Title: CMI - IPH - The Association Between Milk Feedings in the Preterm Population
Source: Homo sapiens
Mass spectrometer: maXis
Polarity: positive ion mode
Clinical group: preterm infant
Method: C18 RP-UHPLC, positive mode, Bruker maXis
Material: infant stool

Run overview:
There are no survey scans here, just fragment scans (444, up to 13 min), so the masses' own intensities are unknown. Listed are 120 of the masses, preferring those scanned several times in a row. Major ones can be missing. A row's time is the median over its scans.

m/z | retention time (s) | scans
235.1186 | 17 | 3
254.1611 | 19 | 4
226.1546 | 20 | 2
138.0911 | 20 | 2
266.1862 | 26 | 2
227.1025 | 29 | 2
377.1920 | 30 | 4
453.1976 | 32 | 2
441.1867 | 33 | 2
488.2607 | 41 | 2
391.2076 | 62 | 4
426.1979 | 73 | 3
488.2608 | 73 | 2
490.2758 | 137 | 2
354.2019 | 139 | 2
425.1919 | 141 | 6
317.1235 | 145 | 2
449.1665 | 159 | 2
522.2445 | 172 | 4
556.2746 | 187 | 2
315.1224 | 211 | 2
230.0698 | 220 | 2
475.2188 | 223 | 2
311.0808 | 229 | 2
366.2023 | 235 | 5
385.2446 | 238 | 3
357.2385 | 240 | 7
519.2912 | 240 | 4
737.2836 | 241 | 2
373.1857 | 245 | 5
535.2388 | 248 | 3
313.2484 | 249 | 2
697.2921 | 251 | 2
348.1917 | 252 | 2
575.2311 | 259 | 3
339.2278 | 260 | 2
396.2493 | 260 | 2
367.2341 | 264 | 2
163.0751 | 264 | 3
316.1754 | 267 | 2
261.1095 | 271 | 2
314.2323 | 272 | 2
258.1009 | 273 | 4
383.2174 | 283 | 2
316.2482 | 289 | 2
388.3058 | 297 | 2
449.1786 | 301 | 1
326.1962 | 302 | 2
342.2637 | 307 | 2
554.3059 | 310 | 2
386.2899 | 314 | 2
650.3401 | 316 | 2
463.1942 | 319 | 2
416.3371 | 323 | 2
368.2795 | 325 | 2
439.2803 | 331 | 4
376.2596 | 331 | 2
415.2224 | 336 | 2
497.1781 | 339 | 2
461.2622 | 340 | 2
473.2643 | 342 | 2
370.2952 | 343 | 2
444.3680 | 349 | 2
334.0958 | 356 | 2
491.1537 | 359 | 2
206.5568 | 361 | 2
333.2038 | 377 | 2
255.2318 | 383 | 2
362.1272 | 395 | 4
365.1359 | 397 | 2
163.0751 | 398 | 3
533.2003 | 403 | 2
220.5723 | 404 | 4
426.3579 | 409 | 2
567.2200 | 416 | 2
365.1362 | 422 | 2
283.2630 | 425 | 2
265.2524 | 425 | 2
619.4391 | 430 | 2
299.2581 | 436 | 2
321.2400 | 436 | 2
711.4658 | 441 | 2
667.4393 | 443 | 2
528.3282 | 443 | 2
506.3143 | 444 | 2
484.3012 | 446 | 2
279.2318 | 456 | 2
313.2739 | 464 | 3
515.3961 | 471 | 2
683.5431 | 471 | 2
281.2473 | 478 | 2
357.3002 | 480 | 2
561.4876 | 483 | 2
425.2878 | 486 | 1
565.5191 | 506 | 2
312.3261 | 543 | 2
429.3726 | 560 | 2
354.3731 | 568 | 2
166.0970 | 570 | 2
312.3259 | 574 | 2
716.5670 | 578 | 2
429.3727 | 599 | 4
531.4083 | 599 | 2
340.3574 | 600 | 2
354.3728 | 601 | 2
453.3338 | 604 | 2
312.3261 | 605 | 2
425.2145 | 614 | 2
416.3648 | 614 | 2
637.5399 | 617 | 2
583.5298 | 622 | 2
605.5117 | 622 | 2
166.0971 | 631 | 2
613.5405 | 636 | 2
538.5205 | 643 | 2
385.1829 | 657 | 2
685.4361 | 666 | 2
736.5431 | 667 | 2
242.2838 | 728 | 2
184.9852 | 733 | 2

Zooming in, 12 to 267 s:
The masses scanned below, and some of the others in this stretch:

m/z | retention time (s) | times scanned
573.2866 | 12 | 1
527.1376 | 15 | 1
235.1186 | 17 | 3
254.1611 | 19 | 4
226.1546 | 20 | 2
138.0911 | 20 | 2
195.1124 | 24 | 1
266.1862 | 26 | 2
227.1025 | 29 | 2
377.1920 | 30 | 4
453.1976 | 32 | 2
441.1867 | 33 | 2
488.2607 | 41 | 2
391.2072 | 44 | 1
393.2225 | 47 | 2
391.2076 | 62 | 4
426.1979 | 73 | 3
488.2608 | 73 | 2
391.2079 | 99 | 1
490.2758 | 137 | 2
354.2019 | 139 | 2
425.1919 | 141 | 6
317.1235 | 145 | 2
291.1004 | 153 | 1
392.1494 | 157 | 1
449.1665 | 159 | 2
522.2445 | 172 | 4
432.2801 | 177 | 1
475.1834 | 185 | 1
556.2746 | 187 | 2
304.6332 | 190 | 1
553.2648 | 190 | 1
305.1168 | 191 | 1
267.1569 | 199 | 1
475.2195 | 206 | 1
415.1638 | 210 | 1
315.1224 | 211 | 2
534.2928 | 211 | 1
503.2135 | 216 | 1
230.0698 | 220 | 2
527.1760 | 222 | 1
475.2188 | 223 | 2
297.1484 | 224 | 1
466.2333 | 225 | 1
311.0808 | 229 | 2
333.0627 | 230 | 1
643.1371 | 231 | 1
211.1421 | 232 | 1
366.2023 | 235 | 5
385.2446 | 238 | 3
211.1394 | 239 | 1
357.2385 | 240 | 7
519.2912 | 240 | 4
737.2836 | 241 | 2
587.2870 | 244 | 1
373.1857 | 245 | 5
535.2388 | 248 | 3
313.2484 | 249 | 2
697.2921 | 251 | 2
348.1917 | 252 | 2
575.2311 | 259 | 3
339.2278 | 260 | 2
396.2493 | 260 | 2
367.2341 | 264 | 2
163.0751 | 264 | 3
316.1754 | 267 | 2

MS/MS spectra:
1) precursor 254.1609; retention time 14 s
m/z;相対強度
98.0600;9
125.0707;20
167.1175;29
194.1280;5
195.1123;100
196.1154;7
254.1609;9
[M+H]+ of C11H19N5O2; a weak lead is Verpacamide A, NC(N)=NCCCC1NC(=O)C2CCCN2C1=O or something close to it. Estimated probability 0.68. Likely class: Carboxylic acids and derivatives.
Assigned peaks: 254.1609: C11H20N5O2+ precursor; 195.1123: C10H15N2O2+; 194.1280: C10H16N3O+; 167.1175: C9H15N2O+; 125.0707: C6H9N2O+; 98.0600: C5H8NO+

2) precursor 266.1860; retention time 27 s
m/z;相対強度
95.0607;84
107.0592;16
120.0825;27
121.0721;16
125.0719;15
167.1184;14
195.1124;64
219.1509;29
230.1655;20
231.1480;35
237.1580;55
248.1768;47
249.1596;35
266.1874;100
Losses from the precursor: NH3 to 249.1596, H2O + NH3 to 231.1480, 2 H2O to 230.1655. Low-mass fragments fit 95.0607 C5H7N2+.

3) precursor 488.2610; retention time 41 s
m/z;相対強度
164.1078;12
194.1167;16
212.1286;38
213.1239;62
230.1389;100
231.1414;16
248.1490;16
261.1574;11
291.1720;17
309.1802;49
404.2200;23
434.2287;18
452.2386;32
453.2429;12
Likely formula C22H37N3O9 ([M+H]+, ion C22H38N3O9+). Estimated probability 0.82.
Ranked candidates for C22H37N3O9 [M+H]+: CC(C)CC(NCC(=O)C(O)C(O)C(O)CO)C(=O)N1CCCC1C(=O)N1CCCC1C(=O)O (in silico): 0.09; CCC(C)C(NCC(=O)C(O)C(O)C(O)CO)C(=O)N1CCCC1C(=O)N1CCCC1C(=O)O (in silico): 0.05; none of these: 0.86
Assigned peaks: 452.2386: C22H34N3O7+; 434.2287: C22H32N3O6+; 309.1802: C16H25N2O4+; 291.1720: C19H21N3+•; 248.1490: C11H22NO5+; 230.1389: C11H20NO4+; 213.1239: C10H17N2O3+; 212.1286: C11H18NO3+; 194.1167: C11H16NO2+; 164.1078: C10H14NO+

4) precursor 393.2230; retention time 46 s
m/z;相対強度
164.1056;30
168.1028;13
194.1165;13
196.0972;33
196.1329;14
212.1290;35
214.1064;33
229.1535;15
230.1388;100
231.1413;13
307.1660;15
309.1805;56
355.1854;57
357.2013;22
Likely formula C17H32N2O8 ([M+H]+, ion C17H33N2O8+). Estimated probability 0.90.
Assigned peaks: 357.2013: C17H29N2O6+; 309.1805: C16H25N2O4+; 230.1388: C11H20NO4+; 229.1535: C11H21N2O3+; 214.1064: C10H16NO4+; 196.1329: C11H18NO2+; 196.0972: C10H14NO3+; 194.1165: C11H16NO2+

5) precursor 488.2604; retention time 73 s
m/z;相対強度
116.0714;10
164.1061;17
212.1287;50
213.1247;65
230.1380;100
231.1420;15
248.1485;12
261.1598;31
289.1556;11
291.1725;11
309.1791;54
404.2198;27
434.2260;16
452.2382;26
Likely formula C22H37N3O9 ([M+H]+, ion C22H38N3O9+). Estimated probability 0.82.
Ranked candidates for C22H37N3O9 [M+H]+: CC(C)CC(NCC(=O)C(O)C(O)C(O)CO)C(=O)N1CCCC1C(=O)N1CCCC1C(=O)O (in silico): 0.09; CCC(C)C(NCC(=O)C(O)C(O)C(O)CO)C(=O)N1CCCC1C(=O)N1CCCC1C(=O)O (in silico): 0.05; none of these: 0.86
Assigned peaks: 452.2382: C22H34N3O7+; 434.2260: C19H34N2O9+•; 291.1725: C19H21N3+•; 261.1598: C15H21N2O2+; 248.1485: C11H22NO5+; 230.1380: C11H20NO4+; 212.1287: C11H18NO3+; 164.1061: C10H14NO+; 116.0714: C5H10NO2+

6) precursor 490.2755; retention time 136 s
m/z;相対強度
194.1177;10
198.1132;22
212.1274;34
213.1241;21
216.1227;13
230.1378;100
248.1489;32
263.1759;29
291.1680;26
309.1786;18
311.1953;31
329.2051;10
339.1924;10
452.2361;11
Likely formula C22H39N3O9 ([M+H]+, ion C22H40N3O9+). Estimated probability 0.87. Likely class: Carboxylic acids and derivatives.
Assigned peaks: 311.1953: C16H27N2O4+; 263.1759: C15H23N2O2+; 248.1489: C11H22NO5+; 230.1378: C11H20NO4+; 216.1227: C10H18NO4+; 213.1241: C10H17N2O3+; 212.1274: C11H18NO3+; 198.1132: C10H16NO3+; 194.1177: C11H16NO2+

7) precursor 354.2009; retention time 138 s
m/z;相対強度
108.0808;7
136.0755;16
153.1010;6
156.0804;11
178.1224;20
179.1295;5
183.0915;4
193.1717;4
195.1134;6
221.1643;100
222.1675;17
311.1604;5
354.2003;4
Tentative composition C17H28N3O5+. Estimated probability 0.73.
Assigned peaks: 354.2003: C17H28N3O5+ precursor; 311.1604: C15H23N2O5+; 221.1643: C13H21N2O+; 195.1134: C10H15N2O2+; 183.0915: C12H11N2+; 178.1224: C11H16NO+; 156.0804: C11H10N+; 136.0755: C8H10NO+; 108.0808: C7H10N+

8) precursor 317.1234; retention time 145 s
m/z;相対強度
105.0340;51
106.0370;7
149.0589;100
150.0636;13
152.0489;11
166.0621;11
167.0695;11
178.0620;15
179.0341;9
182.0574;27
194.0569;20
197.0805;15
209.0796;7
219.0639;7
Likely formula C14H20O8 ([M+H]+, ion C14H21O8+). This scan alone may not settle the call. Estimated probability 0.78.
Assigned peaks: 209.0796: C11H13O4+; 197.0805: C10H13O4+; 194.0569: C10H10O4+•; 182.0574: C9H10O4+•; 178.0620: C10H10O3+•; 167.0695: C9H11O3+; 166.0621: C9H10O3+•; 149.0589: C9H9O2+; 105.0340: C7H5O+

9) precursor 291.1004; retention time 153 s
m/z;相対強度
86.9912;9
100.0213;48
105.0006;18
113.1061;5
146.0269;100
Likely formula C11H18N2O5S ([M+H]+, ion C11H19N2O5S+). Estimated probability 0.81. Likely class: Carboxylic acids and derivatives.
Ranked candidates for C11H18N2O5S [M+H]+: CC(C)C(NC(=O)C1(C)NC(C(=O)O)CS1)C(=O)O (in silico): 0.17; CC(C)C(NC(=O)C1CSCC(C(=O)O)N1)C(=O)O (in silico): 0.03; none of these: 0.80
Assigned peaks: 146.0269: C5H8NO2S+; 105.0006: C3H5O2S+; 100.0213: C4H6NS+

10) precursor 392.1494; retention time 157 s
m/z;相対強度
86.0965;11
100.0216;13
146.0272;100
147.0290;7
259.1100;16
Tentative composition C15H26N3O7S+. Estimated probability 0.51.
Assigned peaks: 259.1100: C11H19N2O3S+; 146.0272: C5H8NO2S+; 100.0216: C4H6NS+; 86.0965: C5H12N+

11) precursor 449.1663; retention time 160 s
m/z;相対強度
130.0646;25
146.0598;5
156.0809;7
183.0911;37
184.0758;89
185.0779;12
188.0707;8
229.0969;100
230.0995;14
Low-mass fragments fit 156.0809 C11H10N+, 130.0646 C9H8N+.

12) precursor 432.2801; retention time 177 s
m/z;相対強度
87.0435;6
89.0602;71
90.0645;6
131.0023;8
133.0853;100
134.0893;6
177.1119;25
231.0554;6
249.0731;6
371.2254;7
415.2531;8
[M+NH4]+ of C18H38O10, probably Nonaethylene glycol, OCCOCCOCCOCCOCCOCCOCCOCCOCCO. Estimated probability 0.86. Likely class: Organooxygen compounds.
Ranked candidates for C18H38O10 [M+NH4]+: Nonaethylene glycol, OCCOCCOCCOCCOCCOCCOCCOCCOCCO: 0.86; none of these: 0.14
Assigned peaks: 415.2531: C18H39O10+; 177.1119: C8H17O4+; 133.0853: C6H13O3+; 89.0602: C4H9O2+; 87.0435: C4H7O2+

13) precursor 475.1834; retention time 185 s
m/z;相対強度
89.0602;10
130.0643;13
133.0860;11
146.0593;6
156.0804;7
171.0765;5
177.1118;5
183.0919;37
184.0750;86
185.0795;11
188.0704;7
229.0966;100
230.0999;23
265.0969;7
Low-mass fragments fit 156.0804 C11H10N+, 133.0860 C6H13O3+.

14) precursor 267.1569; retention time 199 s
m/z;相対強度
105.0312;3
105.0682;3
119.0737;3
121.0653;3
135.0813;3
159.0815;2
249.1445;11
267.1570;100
The ion is C13H24NaO4+. This scan alone may not settle the call.

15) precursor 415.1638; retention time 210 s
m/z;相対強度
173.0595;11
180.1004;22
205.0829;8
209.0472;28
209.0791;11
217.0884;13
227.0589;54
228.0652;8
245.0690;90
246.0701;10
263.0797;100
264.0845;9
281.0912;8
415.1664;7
Reads as metal adduct ion. This scan alone may not settle the call. Estimated probability 0.79.

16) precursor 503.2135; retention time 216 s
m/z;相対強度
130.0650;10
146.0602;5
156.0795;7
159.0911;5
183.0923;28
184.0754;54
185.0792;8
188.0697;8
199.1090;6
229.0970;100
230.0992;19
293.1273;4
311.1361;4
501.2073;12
Low-mass fragments fit 159.0911 C10H11N2+, 130.0650 C9H8N+.

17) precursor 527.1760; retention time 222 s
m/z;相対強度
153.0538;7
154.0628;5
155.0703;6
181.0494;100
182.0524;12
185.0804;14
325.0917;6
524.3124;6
[M+H]+ of C24H30O13; a weak lead is COc1cc(C(=O)OCC2OC(Oc3cc(OC)c(OC)c(OC)c3)C(O)C(O)C2O)cc(OC)c1O or something close to it. Estimated probability 0.53. Likely class: Tannins.
Ranked candidates for C24H30O13 [M+H]+: COc1cc(C(=O)OCC2OC(Oc3cc(OC)c(OC)c(OC)c3)C(O)C(O)C2O)cc(OC)c1O: 0.12; COc1cc(OC)c(OC2OC(COC(=O)c3cc(OC)c(O)c(OC)c3)C(O)C(O)C2O)c(OC)c1 (in silico): 0.04; none of these: 0.84
Assigned peaks: 325.0917: C15H17O8+; 185.0804: C9H13O4+; 181.0494: C9H9O4+; 155.0703: C8H11O3+; 153.0538: C8H9O3+

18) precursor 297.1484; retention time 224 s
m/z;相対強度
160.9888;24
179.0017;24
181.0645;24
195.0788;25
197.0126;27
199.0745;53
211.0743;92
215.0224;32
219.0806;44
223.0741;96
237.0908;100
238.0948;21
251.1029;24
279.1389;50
Likely formula C19H20O3 ([M+H]+, ion C19H21O3+). Estimated probability 0.86.
Assigned peaks: 237.0908: C16H13O2+; 223.0741: C15H11O2+; 219.0806: C16H11O+; 211.0743: C14H11O2+; 199.0745: C13H11O2+; 181.0645: C13H9O+

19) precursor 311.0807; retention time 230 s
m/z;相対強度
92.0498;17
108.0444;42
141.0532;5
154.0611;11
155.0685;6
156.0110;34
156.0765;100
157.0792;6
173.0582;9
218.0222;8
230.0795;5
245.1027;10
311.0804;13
[M+H]+ of C12H14N4O4S, probably Sulfadimethoxine, COc1cc(NS(=O)(=O)c2ccc(N)cc2)nc(OC)n1. Estimated probability 0.79. Likely class: Benzene and substituted derivatives.
Ranked candidates for C12H14N4O4S [M+H]+: Sulfadimethoxine, COc1cc(NS(=O)(=O)c2ccc(N)cc2)nc(OC)n1: 0.79; sulphamoprine, COc1cc(OC)nc(NS(=O)(=O)c2ccc(N)cc2)n1: 0.09; Sulfadoxine, COc1ncnc(NS(=O)(=O)c2ccc(N)cc2)c1OC: 0.05; none of these: 0.07
Assigned peaks: 311.0804: C12H15N4O4S+ precursor; 245.1027: C12H13N4O2+; 218.0222: C6H8N3O4S+; 156.0765: C6H10N3O2+; 156.0110: C6H6NO2S+; 154.0611: C6H8N3O2+; 108.0444: C6H6NO+; 92.0498: C6H6N+

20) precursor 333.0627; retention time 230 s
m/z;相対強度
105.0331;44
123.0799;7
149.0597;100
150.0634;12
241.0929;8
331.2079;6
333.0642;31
Appears at about the same time as scan 19, and the two masses fit one molecule, C12H14N4O4S, as [M+H]+ there and [M+Na]+ here. [M+Na]+ of C12H14N4O4S, probably Sulfadimethoxine, COc1cc(NS(=O)(=O)c2ccc(N)cc2)nc(OC)n1. Estimated probability 0.74. Likely class: Benzene and substituted derivatives. Another ion of the same compound would help confirm this.
Assigned peaks: 333.0642: C12H14N4NaO4S+ precursor; 241.0929: C9H13N4O4+; 149.0597: C9H9O2+; 123.0799: C8H11O+; 105.0331: C7H5O+

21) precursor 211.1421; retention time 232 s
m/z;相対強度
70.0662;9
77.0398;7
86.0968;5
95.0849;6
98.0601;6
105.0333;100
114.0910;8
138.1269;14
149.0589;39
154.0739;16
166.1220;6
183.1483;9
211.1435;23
Tentative composition C11H19N2O2+. Estimated probability 0.75.
Assigned peaks: 211.1435: C11H19N2O2+ precursor; 183.1483: C10H19N2O+; 166.1220: C10H16NO+; 154.0739: C7H10N2O2+•; 138.1269: C9H16N+; 114.0910: C6H12NO+; 105.0333: C7H5O+; 98.0601: C5H8NO+; 95.0849: C7H11+; 86.0968: C5H12N+

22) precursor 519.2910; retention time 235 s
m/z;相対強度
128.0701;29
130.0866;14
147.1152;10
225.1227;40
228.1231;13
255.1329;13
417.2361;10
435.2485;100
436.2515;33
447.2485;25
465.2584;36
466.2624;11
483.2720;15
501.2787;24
Likely formula C24H42N2O10 ([M+H]+, ion C24H43N2O10+). Estimated probability 0.78.
Assigned peaks: 501.2787: C24H41N2O9+; 465.2584: C24H37N2O7+; 447.2485: C24H35N2O6+; 435.2485: C23H35N2O6+; 417.2361: C20H35NO8+•; 255.1329: C12H19N2O4+; 228.1231: C11H18NO4+; 225.1227: C11H17N2O3+; 130.0866: C6H12NO2+; 128.0701: C6H10NO2+

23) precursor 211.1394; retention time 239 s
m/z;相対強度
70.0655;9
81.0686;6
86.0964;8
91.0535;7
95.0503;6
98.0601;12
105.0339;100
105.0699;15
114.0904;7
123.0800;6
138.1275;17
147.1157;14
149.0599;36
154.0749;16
Low-mass fragments fit 138.1275 C9H16N+.

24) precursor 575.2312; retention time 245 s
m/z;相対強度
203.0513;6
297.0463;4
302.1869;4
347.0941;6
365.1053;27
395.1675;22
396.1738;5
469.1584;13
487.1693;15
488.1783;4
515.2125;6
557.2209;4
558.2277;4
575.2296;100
Likely formula C24H40O14 ([M+Na]+, ion C24H40NaO14+). Estimated probability 0.85.
Assigned peaks: 575.2296: C24H40NaO14+ precursor; 558.2277: C24H39NaO13+•; 557.2209: C24H38NaO13+; 515.2125: C24H35O12+; 395.1675: C18H28NaO8+; 365.1053: C12H22NaO11+; 347.0941: C12H20NaO10+; 302.1869: C19H26O3+•

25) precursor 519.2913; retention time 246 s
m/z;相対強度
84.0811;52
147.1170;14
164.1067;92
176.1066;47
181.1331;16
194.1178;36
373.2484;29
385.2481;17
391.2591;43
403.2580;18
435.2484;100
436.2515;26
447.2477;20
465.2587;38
Tentative composition C24H43N2O10+. Estimated probability 0.69.
Assigned peaks: 465.2587: C24H37N2O7+; 447.2477: C24H35N2O6+; 435.2484: C23H35N2O6+; 403.2580: C23H35N2O4+; 391.2591: C22H35N2O4+; 385.2481: C23H33N2O3+; 373.2484: C22H33N2O3+; 194.1178: C11H16NO2+; 181.1331: C10H17N2O+; 176.1066: C11H14NO+; 164.1067: C10H14NO+; 147.1170: C11H15+; 84.0811: C5H10N+

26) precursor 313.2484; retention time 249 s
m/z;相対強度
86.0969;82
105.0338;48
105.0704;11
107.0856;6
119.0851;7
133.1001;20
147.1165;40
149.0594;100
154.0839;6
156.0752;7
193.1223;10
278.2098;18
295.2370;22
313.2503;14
Losses from the precursor: H2O to 295.2370. Low-mass fragments fit 147.1165 C11H15+, 119.0851 C9H11+, 107.0856 C8H11+.

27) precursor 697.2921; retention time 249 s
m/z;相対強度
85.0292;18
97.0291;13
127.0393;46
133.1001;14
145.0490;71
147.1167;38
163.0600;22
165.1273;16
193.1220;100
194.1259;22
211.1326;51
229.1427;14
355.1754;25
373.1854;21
Tentative composition C30H49O18+. Estimated probability 0.50.
Assigned peaks: 373.1854: C18H29O8+; 355.1754: C18H27O7+; 229.1427: C12H21O4+; 211.1326: C12H19O3+; 193.1220: C12H17O2+; 165.1273: C11H17O+; 163.0600: C6H11O5+; 147.1167: C11H15+; 145.0490: C6H9O4+; 133.1001: C10H13+; 127.0393: C6H7O3+; 97.0291: C5H5O2+; 85.0292: C4H5O2+

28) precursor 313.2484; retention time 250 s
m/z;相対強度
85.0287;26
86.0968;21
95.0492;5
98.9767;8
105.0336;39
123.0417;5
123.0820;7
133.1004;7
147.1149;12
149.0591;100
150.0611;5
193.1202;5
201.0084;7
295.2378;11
Losses from the precursor: H2O to 295.2378. Low-mass fragments fit 95.0492 C6H7O+, 85.0287 C4H5O2+.

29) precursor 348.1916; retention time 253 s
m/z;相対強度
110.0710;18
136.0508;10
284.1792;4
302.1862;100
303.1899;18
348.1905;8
Tentative composition C18H26N3O4+. Estimated probability 0.72.
Assigned peaks: 348.1905: C18H26N3O4+ precursor; 302.1862: C17H24N3O2+; 136.0508: C6H6N3O+; 110.0710: C5H8N3+

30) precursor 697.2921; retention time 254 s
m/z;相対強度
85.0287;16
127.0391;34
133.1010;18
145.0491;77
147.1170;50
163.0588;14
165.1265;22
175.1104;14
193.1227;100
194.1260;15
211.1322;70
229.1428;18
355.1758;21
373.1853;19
Tentative composition C30H49O18+. Estimated probability 0.50.
Assigned peaks: 373.1853: C18H29O8+; 229.1428: C12H21O4+; 211.1322: C12H19O3+; 193.1227: C12H17O2+; 165.1265: C11H17O+; 147.1170: C11H15+; 145.0491: C6H9O4+; 133.1010: C10H13+; 127.0391: C6H7O3+; 85.0287: C4H5O2+

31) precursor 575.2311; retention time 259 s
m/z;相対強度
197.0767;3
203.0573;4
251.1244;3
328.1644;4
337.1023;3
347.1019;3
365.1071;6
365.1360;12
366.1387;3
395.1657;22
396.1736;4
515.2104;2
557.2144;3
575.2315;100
Tentative composition C24H40NaO14+. This scan alone may not settle the call.

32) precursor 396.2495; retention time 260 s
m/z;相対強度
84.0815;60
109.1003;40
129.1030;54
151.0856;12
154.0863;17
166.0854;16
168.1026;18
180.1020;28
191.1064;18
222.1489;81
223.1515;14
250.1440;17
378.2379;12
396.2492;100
Likely formula C20H33N3O5 ([M+H]+, ion C20H34N3O5+). Estimated probability 0.84. Likely class: Carboxylic acids and derivatives.
Assigned peaks: 396.2492: C20H34N3O5+ precursor; 378.2379: C20H32N3O4+; 250.1440: C14H20NO3+; 222.1489: C13H20NO2+; 191.1064: C12H15O2+; 180.1020: C10H14NO2+; 168.1026: C9H14NO2+; 166.0854: C9H12NO2+; 154.0863: C8H12NO2+; 151.0856: C8H11N2O+; 129.1030: C6H13N2O+; 109.1003: C8H13+; 84.0815: C5H10N+

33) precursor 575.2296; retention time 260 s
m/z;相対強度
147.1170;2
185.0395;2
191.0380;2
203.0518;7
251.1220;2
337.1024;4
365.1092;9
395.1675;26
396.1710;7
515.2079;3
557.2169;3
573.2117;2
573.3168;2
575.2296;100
Tentative composition C24H40NaO14+. Estimated probability 0.72.
Assigned peaks: 575.2296: C24H40NaO14+ precursor; 515.2079: C22H36NaO12+; 395.1675: C18H28NaO8+; 203.0518: C6H12NaO6+; 147.1170: C11H15+

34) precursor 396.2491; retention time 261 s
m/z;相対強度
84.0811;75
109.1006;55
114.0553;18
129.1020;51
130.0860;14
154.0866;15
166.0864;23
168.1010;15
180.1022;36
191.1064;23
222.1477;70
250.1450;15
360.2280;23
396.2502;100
Likely formula C20H33N3O5 ([M+H]+, ion C20H34N3O5+). Estimated probability 0.84. Likely class: Carboxylic acids and derivatives.
Assigned peaks: 396.2502: C20H34N3O5+ precursor; 360.2280: C20H30N3O3+; 222.1477: C13H20NO2+; 191.1064: C12H15O2+; 180.1022: C10H14NO2+; 168.1010: C9H14NO2+; 166.0864: C9H12NO2+; 154.0866: C8H12NO2+; 130.0860: C6H12NO2+; 129.1020: C6H13N2O+; 114.0553: C5H8NO2+; 109.1006: C8H13+; 84.0811: C5H10N+

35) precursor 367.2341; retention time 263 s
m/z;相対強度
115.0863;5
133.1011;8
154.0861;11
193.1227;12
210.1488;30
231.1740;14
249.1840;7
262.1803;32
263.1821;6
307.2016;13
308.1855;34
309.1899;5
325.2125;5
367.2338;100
Formula candidates: C18H31N4O4+ 0.38. Low-mass fragments fit 154.0861 C8H12NO2+, 133.1011 C10H13+, 115.0863 C5H11N2O+.

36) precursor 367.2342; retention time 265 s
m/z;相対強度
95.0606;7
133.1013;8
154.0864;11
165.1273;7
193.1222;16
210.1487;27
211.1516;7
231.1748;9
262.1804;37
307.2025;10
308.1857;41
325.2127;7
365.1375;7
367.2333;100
Formula candidates: C18H31N4O4+ 0.11. Low-mass fragments fit 165.1273 C11H17O+, 154.0864 C8H12NO2+, 133.1013 C10H13+, 95.0606 C5H7N2+.

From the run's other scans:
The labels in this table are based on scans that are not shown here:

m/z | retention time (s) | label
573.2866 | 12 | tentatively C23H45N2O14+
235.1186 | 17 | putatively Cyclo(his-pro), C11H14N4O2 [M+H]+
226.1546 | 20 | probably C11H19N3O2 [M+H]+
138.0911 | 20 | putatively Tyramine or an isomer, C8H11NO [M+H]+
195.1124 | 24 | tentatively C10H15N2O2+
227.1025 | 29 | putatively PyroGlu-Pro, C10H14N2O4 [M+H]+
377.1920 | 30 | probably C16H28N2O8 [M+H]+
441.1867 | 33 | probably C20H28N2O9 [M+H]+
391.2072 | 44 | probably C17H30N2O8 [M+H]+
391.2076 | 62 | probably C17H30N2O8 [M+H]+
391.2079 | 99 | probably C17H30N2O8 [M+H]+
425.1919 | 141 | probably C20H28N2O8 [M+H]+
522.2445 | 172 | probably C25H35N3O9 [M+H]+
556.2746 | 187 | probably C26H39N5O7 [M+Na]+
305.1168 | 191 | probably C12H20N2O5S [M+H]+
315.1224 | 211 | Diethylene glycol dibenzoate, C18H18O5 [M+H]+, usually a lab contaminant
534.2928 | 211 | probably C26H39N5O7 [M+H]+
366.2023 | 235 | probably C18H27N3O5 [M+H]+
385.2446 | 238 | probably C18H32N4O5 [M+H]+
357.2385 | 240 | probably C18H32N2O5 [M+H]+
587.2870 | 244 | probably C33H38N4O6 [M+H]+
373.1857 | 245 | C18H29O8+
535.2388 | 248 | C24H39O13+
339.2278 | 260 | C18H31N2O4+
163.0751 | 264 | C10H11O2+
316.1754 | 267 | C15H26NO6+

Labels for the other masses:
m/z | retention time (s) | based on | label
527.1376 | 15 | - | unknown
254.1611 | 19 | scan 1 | tentatively Verpacamide A or an isomer, C11H19N5O2 [M+H]+
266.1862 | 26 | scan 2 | unknown
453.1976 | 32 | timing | probably [2M+H]+ of the molecule that gives 227.1025 (putatively PyroGlu-Pro)
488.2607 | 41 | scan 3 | probably C22H37N3O9 [M+H]+
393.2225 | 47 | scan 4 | probably C17H32N2O8 [M+H]+
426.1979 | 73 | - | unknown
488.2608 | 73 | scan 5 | probably C22H37N3O9 [M+H]+
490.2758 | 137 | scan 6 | probably C22H39N3O9 [M+H]+
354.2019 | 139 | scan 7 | tentatively C17H28N3O5+
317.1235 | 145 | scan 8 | probably C14H20O8 [M+H]+
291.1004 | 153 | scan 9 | probably C11H18N2O5S [M+H]+
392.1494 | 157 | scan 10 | tentatively C15H26N3O7S+
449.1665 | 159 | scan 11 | unknown
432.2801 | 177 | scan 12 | likely Nonaethylene glycol, C18H38O10 [M+NH4]+, usually a lab contaminant
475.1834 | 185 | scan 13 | unknown
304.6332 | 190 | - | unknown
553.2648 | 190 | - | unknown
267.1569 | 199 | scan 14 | probably C13H24NaO4+
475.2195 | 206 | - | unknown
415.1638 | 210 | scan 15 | probably a metal adduct ion
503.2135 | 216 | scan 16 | unknown
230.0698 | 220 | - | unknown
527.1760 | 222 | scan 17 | tentatively COc1cc(C(=O)OCC2OC(Oc3cc(OC)c(OC)c(OC)c3)C(O)C(O)C2O)cc(OC)c1O or an isomer, C24H30O13 [M+H]+
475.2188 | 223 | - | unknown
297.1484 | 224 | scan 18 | probably C19H20O3 [M+H]+
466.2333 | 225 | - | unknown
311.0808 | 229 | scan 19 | likely Sulfadimethoxine, C12H14N4O4S [M+H]+, often an added standard
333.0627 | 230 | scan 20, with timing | probably [M+Na]+ of the molecule that gives 311.0808 (likely Sulfadimethoxine), often an added standard
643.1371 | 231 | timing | probably [2M+Na]+ of the molecule that gives 311.0808 (likely Sulfadimethoxine), often an added standard
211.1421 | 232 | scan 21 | tentatively C11H19N2O2+
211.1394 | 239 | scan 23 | unknown
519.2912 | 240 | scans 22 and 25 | probably C24H42N2O10 [M+H]+
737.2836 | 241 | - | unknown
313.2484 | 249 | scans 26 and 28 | unknown
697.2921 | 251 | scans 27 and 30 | tentatively C30H49O18+
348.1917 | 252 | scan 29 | tentatively C18H26N3O4+
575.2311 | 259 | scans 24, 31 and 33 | probably C24H40O14 [M+Na]+
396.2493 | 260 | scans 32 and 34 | probably C20H33N3O5 [M+H]+
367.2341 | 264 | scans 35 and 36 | unknown

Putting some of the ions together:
- At 29 s, 2 masses probably come from one molecule, putatively PyroGlu-Pro (C10H14N2O4): 227.1025 [M+H]+ and 453.1976 [2M+H]+.
- At 229 s, 3 masses probably come from one molecule, likely Sulfadimethoxine (C12H14N4O4S), often an added standard: 311.0808 [M+H]+, 333.0627 [M+Na]+ and 643.1371 [2M+Na]+.